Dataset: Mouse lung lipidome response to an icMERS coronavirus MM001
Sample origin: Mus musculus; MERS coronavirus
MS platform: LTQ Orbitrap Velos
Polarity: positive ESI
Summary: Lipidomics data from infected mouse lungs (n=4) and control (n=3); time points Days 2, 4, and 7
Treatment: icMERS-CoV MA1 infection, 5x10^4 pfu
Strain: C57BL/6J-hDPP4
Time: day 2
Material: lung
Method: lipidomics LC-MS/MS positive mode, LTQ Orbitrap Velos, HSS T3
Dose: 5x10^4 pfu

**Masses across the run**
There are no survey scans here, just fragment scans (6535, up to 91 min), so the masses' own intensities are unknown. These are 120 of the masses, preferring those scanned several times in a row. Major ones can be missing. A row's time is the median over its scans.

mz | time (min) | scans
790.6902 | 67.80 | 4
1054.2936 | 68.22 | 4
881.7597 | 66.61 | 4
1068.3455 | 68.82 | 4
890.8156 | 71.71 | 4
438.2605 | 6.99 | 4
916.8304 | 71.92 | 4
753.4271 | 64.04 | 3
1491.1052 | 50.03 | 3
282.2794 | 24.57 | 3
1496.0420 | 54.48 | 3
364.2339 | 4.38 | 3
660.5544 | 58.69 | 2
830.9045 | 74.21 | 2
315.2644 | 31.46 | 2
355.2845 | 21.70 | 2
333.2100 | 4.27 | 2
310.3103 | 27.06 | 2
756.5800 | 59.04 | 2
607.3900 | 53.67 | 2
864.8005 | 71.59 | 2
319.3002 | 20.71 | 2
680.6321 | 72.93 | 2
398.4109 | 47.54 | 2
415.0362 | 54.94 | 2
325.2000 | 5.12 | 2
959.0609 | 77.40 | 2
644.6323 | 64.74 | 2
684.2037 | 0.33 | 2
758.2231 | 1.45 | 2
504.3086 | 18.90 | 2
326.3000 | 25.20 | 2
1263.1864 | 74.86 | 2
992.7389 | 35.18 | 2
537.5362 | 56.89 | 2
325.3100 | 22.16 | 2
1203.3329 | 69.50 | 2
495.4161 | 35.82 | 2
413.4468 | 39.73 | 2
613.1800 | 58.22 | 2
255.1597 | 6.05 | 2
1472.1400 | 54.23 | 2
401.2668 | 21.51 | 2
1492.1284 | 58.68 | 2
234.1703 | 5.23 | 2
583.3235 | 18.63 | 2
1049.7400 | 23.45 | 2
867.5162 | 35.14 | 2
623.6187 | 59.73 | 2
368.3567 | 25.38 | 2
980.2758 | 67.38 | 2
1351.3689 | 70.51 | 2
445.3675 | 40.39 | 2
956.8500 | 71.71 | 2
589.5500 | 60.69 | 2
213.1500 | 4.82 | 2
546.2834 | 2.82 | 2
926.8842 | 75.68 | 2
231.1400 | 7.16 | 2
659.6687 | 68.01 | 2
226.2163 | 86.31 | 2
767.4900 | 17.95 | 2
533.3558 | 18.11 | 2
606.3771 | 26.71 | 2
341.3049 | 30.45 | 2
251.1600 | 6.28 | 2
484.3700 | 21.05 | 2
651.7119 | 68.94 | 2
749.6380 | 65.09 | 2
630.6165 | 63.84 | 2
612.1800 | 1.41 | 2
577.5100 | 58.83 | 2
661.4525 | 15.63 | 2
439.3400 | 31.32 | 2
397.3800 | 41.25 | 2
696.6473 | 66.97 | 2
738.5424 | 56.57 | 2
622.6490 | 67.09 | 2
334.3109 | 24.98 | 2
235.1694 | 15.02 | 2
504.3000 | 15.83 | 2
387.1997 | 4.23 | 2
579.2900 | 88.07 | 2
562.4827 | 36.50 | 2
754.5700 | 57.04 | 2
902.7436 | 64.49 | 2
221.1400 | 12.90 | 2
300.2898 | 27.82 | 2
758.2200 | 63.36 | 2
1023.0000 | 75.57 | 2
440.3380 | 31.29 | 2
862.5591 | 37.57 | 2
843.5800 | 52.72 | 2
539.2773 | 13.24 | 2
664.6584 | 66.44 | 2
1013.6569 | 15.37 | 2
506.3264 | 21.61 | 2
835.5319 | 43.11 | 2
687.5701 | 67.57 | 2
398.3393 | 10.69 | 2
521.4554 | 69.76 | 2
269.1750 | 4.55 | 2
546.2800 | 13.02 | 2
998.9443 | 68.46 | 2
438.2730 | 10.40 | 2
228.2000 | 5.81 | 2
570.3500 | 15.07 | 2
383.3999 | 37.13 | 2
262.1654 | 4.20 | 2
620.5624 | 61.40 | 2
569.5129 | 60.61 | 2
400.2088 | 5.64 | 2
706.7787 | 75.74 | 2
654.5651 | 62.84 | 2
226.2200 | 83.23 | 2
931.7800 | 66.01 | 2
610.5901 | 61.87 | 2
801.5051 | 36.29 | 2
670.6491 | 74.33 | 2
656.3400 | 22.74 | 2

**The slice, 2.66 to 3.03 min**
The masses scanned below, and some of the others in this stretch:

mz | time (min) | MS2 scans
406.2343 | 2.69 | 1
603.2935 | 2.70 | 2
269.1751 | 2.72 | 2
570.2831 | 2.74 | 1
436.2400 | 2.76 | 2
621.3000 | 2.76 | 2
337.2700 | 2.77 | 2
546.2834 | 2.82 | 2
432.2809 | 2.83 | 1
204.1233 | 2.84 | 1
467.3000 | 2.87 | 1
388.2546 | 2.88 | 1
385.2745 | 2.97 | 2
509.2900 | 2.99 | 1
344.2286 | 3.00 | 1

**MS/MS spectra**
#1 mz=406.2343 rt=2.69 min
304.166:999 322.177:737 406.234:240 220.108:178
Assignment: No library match. Tentative formulas, best first: C19H37NO6P+, score 0.71; C21H32N3O5+, score 0.20. If right, neutral C19H36NO6P, [M+H]+. If C19H37NO6P+: peaks explained: 322.177 C14H29NO5P+, 304.166 C14H27NO4P+, 220.108 C9H19NO3P+.

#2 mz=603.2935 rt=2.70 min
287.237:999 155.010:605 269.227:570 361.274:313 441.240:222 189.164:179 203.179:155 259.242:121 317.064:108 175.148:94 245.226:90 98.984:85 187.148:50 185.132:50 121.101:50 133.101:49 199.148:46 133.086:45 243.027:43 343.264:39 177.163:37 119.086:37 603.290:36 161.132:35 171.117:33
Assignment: Best ion formula, uncertain: C29H48O11P+. Confidence 0.73.
Annotated peaks: 98.984 H4O4P+ | 121.101 C9H13+ | 133.086 C6H13O3+ | 133.101 C10H13+ | 155.010 C3H8O5P+ | 175.148 C13H19+ | 185.132 C14H17+ | 187.148 C14H19+ | 189.164 C14H21+ | 199.148 C15H19+ | 203.179 C15H23+ | 243.027 C6H12O8P+ | 245.226 C18H29+ | 259.242 C19H31+ | 269.227 C20H29+ | 287.237 C20H31O+ | 361.274 C23H37O3+ | 441.240 C23H38O6P+ loss of C6H10O5 | 603.290 C29H48O11P+ (precursor)

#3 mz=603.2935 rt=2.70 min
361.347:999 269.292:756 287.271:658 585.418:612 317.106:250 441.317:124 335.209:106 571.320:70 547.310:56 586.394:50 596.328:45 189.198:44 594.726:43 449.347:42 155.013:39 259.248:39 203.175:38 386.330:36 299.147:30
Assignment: Best ion formula, uncertain: C29H48O11P+. A better scan would help confirm this. Confidence 0.72.
Annotated peaks: 287.271 C21H35+ | 335.209 C16H31O7+ | 361.347 C25H45O+

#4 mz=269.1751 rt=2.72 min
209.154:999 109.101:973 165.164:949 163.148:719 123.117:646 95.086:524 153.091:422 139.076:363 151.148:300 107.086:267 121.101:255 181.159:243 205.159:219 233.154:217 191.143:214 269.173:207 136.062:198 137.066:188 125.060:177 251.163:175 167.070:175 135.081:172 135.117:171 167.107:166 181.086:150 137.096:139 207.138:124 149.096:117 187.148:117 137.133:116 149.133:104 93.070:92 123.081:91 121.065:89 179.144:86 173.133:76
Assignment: Ion formula C15H25O4+; adduct and structure open. Confidence 0.99.
Annotated peaks: 93.070 C7H9+ loss of C8H16O4 | 95.086 C7H11+ loss of C8H14O4 | 107.086 C8H11+ loss of C7H14O4 | 109.101 C8H13+ loss of C7H12O4 | 121.065 C8H9O+ loss of C7H16O3 | 121.101 C9H13+ loss of C6H12O4 | 123.081 C8H11O+ loss of C7H14O3 | 123.117 C9H15+ loss of C6H10O4 | 125.060 C7H9O2+ loss of C8H16O2 | 135.081 C9H11O+ loss of C6H14O3 | 135.117 C10H15+ loss of C5H10O4 | 137.096 C9H13O+ loss of C6H12O3 | 137.133 C10H17+ loss of C5H8O4 | 139.076 C8H11O2+ loss of C7H14O2 | 149.096 C10H13O+ loss of C5H12O3 | 149.133 C11H17+ loss of C4H8O4 | 151.148 C11H19+ loss of C4H6O4 | 153.091 C9H13O2+ loss of C6H12O2 | 163.148 C12H19+ loss of C3H6O4 | 165.164 C12H21+ loss of C3H4O4 | 167.070 C9H11O3+ loss of C6H14O | 167.107 C10H15O2+ loss of C5H10O2 | 173.133 C13H17+ | 179.144 C12H19O+ loss of C3H6O3 | 181.086 C10H13O3+ loss of C5H12O | 181.159 C12H21O+ loss of C3H4O3 | 187.148 C14H19+ | 191.143 C13H19O+ loss of C2H6O3 | 205.159 C14H21O+ loss of CH2O2 + H2O | 207.138 C13H19O2+ loss of C2H6O2 | 209.154 C13H21O2+ loss of C2H4O2 | 233.154 C15H21O2+ loss of 2 H2O | 251.163 C15H23O3+ loss of H2O | 269.173 C15H25O4+ (precursor)

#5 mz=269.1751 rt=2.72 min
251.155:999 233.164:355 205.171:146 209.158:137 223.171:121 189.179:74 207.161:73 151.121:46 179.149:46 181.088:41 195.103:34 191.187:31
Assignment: Ion formula C15H25O4+; adduct and structure open. A better scan would help confirm this. Some main peaks are unassigned, so the spectrum may be mixed.

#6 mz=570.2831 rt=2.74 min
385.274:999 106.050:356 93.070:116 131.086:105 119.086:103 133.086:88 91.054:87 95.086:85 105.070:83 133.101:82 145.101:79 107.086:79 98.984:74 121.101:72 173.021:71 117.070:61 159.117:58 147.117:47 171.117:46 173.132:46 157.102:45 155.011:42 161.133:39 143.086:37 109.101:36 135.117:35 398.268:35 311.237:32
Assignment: LPS 22:6, C28H44NO9P, [M+H]+ (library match).
Annotated peaks: 91.054 C7H7+ | 93.070 C7H9+ | 95.086 C7H11+ | 98.984 H4O4P+ | 105.070 C8H9+ | 106.050 C3H8NO3+ | 107.086 C8H11+ | 109.101 C8H13+ | 117.070 C9H9+ | 119.086 C9H11+ | 121.101 C9H13+ | 131.086 C10H11+ | 133.101 C10H13+ | 135.117 C10H15+ | 143.086 C11H11+ | 145.101 C11H13+ | 147.117 C11H15+ | 155.011 C3H8O5P+ | 157.102 C12H13+ | 159.117 C12H15+ | 161.133 C12H17+ | 171.117 C13H15+ | 173.021 C3H10O6P+ | 173.132 C13H17+

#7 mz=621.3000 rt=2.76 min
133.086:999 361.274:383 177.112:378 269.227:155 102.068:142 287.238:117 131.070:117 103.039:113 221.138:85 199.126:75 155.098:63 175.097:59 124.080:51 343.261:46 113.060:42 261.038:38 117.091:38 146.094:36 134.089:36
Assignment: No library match. Tentative formulas, best first: C29H50O12P+, score 0.13. Low-mass fragments fit 103.039 C4H7O3+.

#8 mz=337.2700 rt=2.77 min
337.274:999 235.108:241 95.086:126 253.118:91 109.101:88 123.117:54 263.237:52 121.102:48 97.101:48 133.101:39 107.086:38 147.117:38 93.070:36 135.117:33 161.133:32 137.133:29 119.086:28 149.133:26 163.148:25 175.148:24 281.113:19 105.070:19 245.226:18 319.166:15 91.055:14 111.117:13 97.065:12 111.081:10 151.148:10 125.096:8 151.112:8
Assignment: Ion formula C21H37O3+; adduct and structure open. Confidence 1.00.
Annotated peaks: 91.055 C7H7+ | 93.070 C7H9+ | 95.086 C7H11+ | 97.065 C6H9O+ | 97.101 C7H13+ | 105.070 C8H9+ | 107.086 C8H11+ | 109.101 C8H13+ | 111.081 C7H11O+ | 111.117 C8H15+ | 119.086 C9H11+ | 121.102 C9H13+ | 123.117 C9H15+ | 133.101 C10H13+ | 135.117 C10H15+ | 137.133 C10H17+ | 147.117 C11H15+ loss of C10H22O3 | 149.133 C11H17+ loss of C10H20O3 | 161.133 C12H17+ loss of C9H20O3 | 163.148 C12H19+ loss of C9H18O3 | 175.148 C13H19+ loss of C8H18O3 | 245.226 C18H29+ loss of C3H8O3 | 263.237 C18H31O+ loss of C3H6O2 | 337.274 C21H37O3+ (precursor)

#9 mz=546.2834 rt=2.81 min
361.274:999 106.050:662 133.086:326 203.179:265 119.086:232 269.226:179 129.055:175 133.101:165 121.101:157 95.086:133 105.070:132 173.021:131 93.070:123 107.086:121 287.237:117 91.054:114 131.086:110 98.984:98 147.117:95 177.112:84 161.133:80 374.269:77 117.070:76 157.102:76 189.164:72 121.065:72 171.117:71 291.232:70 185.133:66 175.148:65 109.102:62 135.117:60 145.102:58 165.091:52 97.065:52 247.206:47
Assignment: Lipid LPS 20:4 (C26H44NO9P, [M+H]+); chains and positions are not fixed. Confidence 0.92.
Annotated peaks: 91.054 C7H7+ | 93.070 C7H9+ | 95.086 C7H11+ | 97.065 C6H9O+ | 98.984 H4O4P+ | 105.070 C8H9+ | 106.050 C3H8NO3+ | 107.086 C8H11+ | 109.102 C8H13+ | 117.070 C9H9+ | 119.086 C9H11+ | 121.065 C8H9O+ | 121.101 C9H13+ | 129.055 C6H9O3+ | 131.086 C10H11+ | 133.086 C6H13O3+ | 133.101 C10H13+ | 135.117 C10H15+ | 145.102 C11H13+ | 147.117 C11H15+ | 157.102 C12H13+ | 161.133 C12H17+ | 165.091 C10H13O2+ | 171.117 C13H15+ | 173.021 C3H10O6P+ | 175.148 C13H19+ | 177.112 C8H17O4+ | 185.133 C14H17+ | 189.164 C14H21+ | 203.179 C15H23+ | 247.206 C17H27O+ | 269.226 C20H29+ | 287.237 C20H31O+ | 291.232 C19H31O2+ | 361.274 C23H37O3+ loss of C3H8NO6P | 374.269 C23H36NO3+ loss of C3H9O6P

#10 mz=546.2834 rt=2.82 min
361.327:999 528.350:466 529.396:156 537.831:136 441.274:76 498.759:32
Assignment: Ion formula C26H45NO9P+; adduct and structure open. A better scan would help confirm this. Some main peaks are unassigned, so the spectrum may be mixed.

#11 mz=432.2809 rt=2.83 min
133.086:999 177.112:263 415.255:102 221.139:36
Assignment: [M+NH4]+ of C18H38O10: Nonaethylene glycol, OCCOCCOCCOCCOCCOCCOCCOCCOCCO, or an isomer much like it. Confidence 0.97. Likely class: Organooxygen compounds.
Annotated peaks: 133.086 C6H13O3+ | 177.112 C8H17O4+ | 415.255 C18H39O10+ loss of NH3
Structure candidates for C18H38O10 [M+NH4]+, most likely first: Nonaethylene glycol, OCCOCCOCCOCCOCCOCCOCCOCCOCCO: 0.46 | not listed: 0.54

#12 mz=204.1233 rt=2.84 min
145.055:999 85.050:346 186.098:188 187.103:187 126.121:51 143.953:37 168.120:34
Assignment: Ion formula C9H18NO4+; adduct and structure open. A better scan would help confirm this. Some main peaks are unassigned, so the spectrum may be mixed.

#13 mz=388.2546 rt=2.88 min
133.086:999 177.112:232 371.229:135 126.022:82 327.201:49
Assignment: [M+NH4]+ of C16H34O9; probably Octaethylene glycol, OCCOCCOCCOCCOCCOCCOCCOCCO or a near isomer. Confidence 0.88. Likely class: Organooxygen compounds.
Annotated peaks: 133.086 C6H13O3+ | 177.112 C8H17O4+ | 327.201 C14H31O8+ loss of C2H7NO | 371.229 C16H35O9+ loss of NH3
Structure candidates for C16H34O9 [M+NH4]+, most likely first: Octaethylene glycol, OCCOCCOCCOCCOCCOCCOCCOCCO: 0.46 | not listed: 0.54

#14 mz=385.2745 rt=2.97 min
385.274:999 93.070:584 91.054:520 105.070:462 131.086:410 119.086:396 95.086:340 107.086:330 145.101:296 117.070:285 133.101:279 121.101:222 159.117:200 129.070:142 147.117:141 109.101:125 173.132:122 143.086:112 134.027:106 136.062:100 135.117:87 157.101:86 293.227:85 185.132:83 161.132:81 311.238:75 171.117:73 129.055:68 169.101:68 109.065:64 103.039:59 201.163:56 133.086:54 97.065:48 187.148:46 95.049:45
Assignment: Ion formula C25H37O3+; adduct and structure open. Confidence 1.00.
Annotated peaks: 91.054 C7H7+ | 93.070 C7H9+ | 95.049 C6H7O+ | 95.086 C7H11+ | 97.065 C6H9O+ | 103.039 C4H7O3+ | 105.070 C8H9+ | 107.086 C8H11+ | 109.065 C7H9O+ | 109.101 C8H13+ | 117.070 C9H9+ | 119.086 C9H11+ | 121.101 C9H13+ | 129.055 C6H9O3+ | 129.070 C10H9+ | 131.086 C10H11+ | 133.101 C10H13+ | 135.117 C10H15+ | 143.086 C11H11+ | 145.101 C11H13+ | 147.117 C11H15+ | 157.101 C12H13+ | 159.117 C12H15+ | 161.132 C12H17+ | 169.101 C13H13+ | 171.117 C13H15+ | 173.132 C13H17+ | 185.132 C14H17+ | 187.148 C14H19+ loss of C11H18O3 | 201.163 C15H21+ loss of C10H16O3 | 293.227 C22H29+ loss of C3H8O3 | 311.238 C22H31O+ loss of C3H6O2 | 385.274 C25H37O3+ (precursor)

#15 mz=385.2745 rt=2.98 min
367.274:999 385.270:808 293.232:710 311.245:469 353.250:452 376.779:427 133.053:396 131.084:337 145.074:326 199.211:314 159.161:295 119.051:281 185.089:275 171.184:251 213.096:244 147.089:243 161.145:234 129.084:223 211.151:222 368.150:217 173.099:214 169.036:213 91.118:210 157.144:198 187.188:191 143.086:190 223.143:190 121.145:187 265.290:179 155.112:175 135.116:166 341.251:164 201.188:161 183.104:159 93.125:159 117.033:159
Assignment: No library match. No confident formula. Neutral losses: CH4O to 353.250. Low-mass fragments fit 171.184 C10H23N2+, 159.161 C7H19N4+, 143.086 C11H11+.

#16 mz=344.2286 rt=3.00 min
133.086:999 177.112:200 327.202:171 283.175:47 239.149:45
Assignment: heptaethylene glycol, OCCOCCOCCOCCOCCOCCOCCO; C14H30O8, [M+NH4]+. No standard was run. Confidence 0.99.
Annotated peaks: 133.086 C6H13O3+ | 177.112 C8H17O4+ | 239.149 C10H23O6+ loss of C4H11NO2 | 283.175 C12H27O7+ loss of C2H7NO | 327.202 C14H31O8+ loss of NH3
Structure candidates for C14H30O8 [M+NH4]+, most likely first: heptaethylene glycol, OCCOCCOCCOCCOCCOCCOCCO: 0.99 | not listed: 0.01

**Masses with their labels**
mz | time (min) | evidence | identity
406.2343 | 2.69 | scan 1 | unknown
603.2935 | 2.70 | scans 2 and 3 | tentatively C29H48O11P+
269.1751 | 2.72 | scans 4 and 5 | C15H25O4+
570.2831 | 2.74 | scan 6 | putatively LPS 22:6, C28H44NO9P [M+H]+
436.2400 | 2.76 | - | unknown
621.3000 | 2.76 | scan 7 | unknown
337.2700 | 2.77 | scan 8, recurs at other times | C21H37O3+ (perhaps background, or a peak's tail)
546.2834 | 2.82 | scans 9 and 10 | LPS 20:4, C26H44NO9P [M+H]+
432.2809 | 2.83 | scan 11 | Nonaethylene glycol or an isomer, C18H38O10 [M+NH4]+, usually a lab contaminant
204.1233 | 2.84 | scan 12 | probably C9H18NO4+ (the spectrum may be mixed)
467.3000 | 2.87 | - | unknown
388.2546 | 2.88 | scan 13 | likely Octaethylene glycol or an isomer, C16H34O9 [M+NH4]+, usually a lab contaminant
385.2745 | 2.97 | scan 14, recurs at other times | C25H37O3+ (perhaps background, or a peak's tail)
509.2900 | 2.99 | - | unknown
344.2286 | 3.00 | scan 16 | heptaethylene glycol, C14H30O8 [M+NH4]+, usually a lab contaminant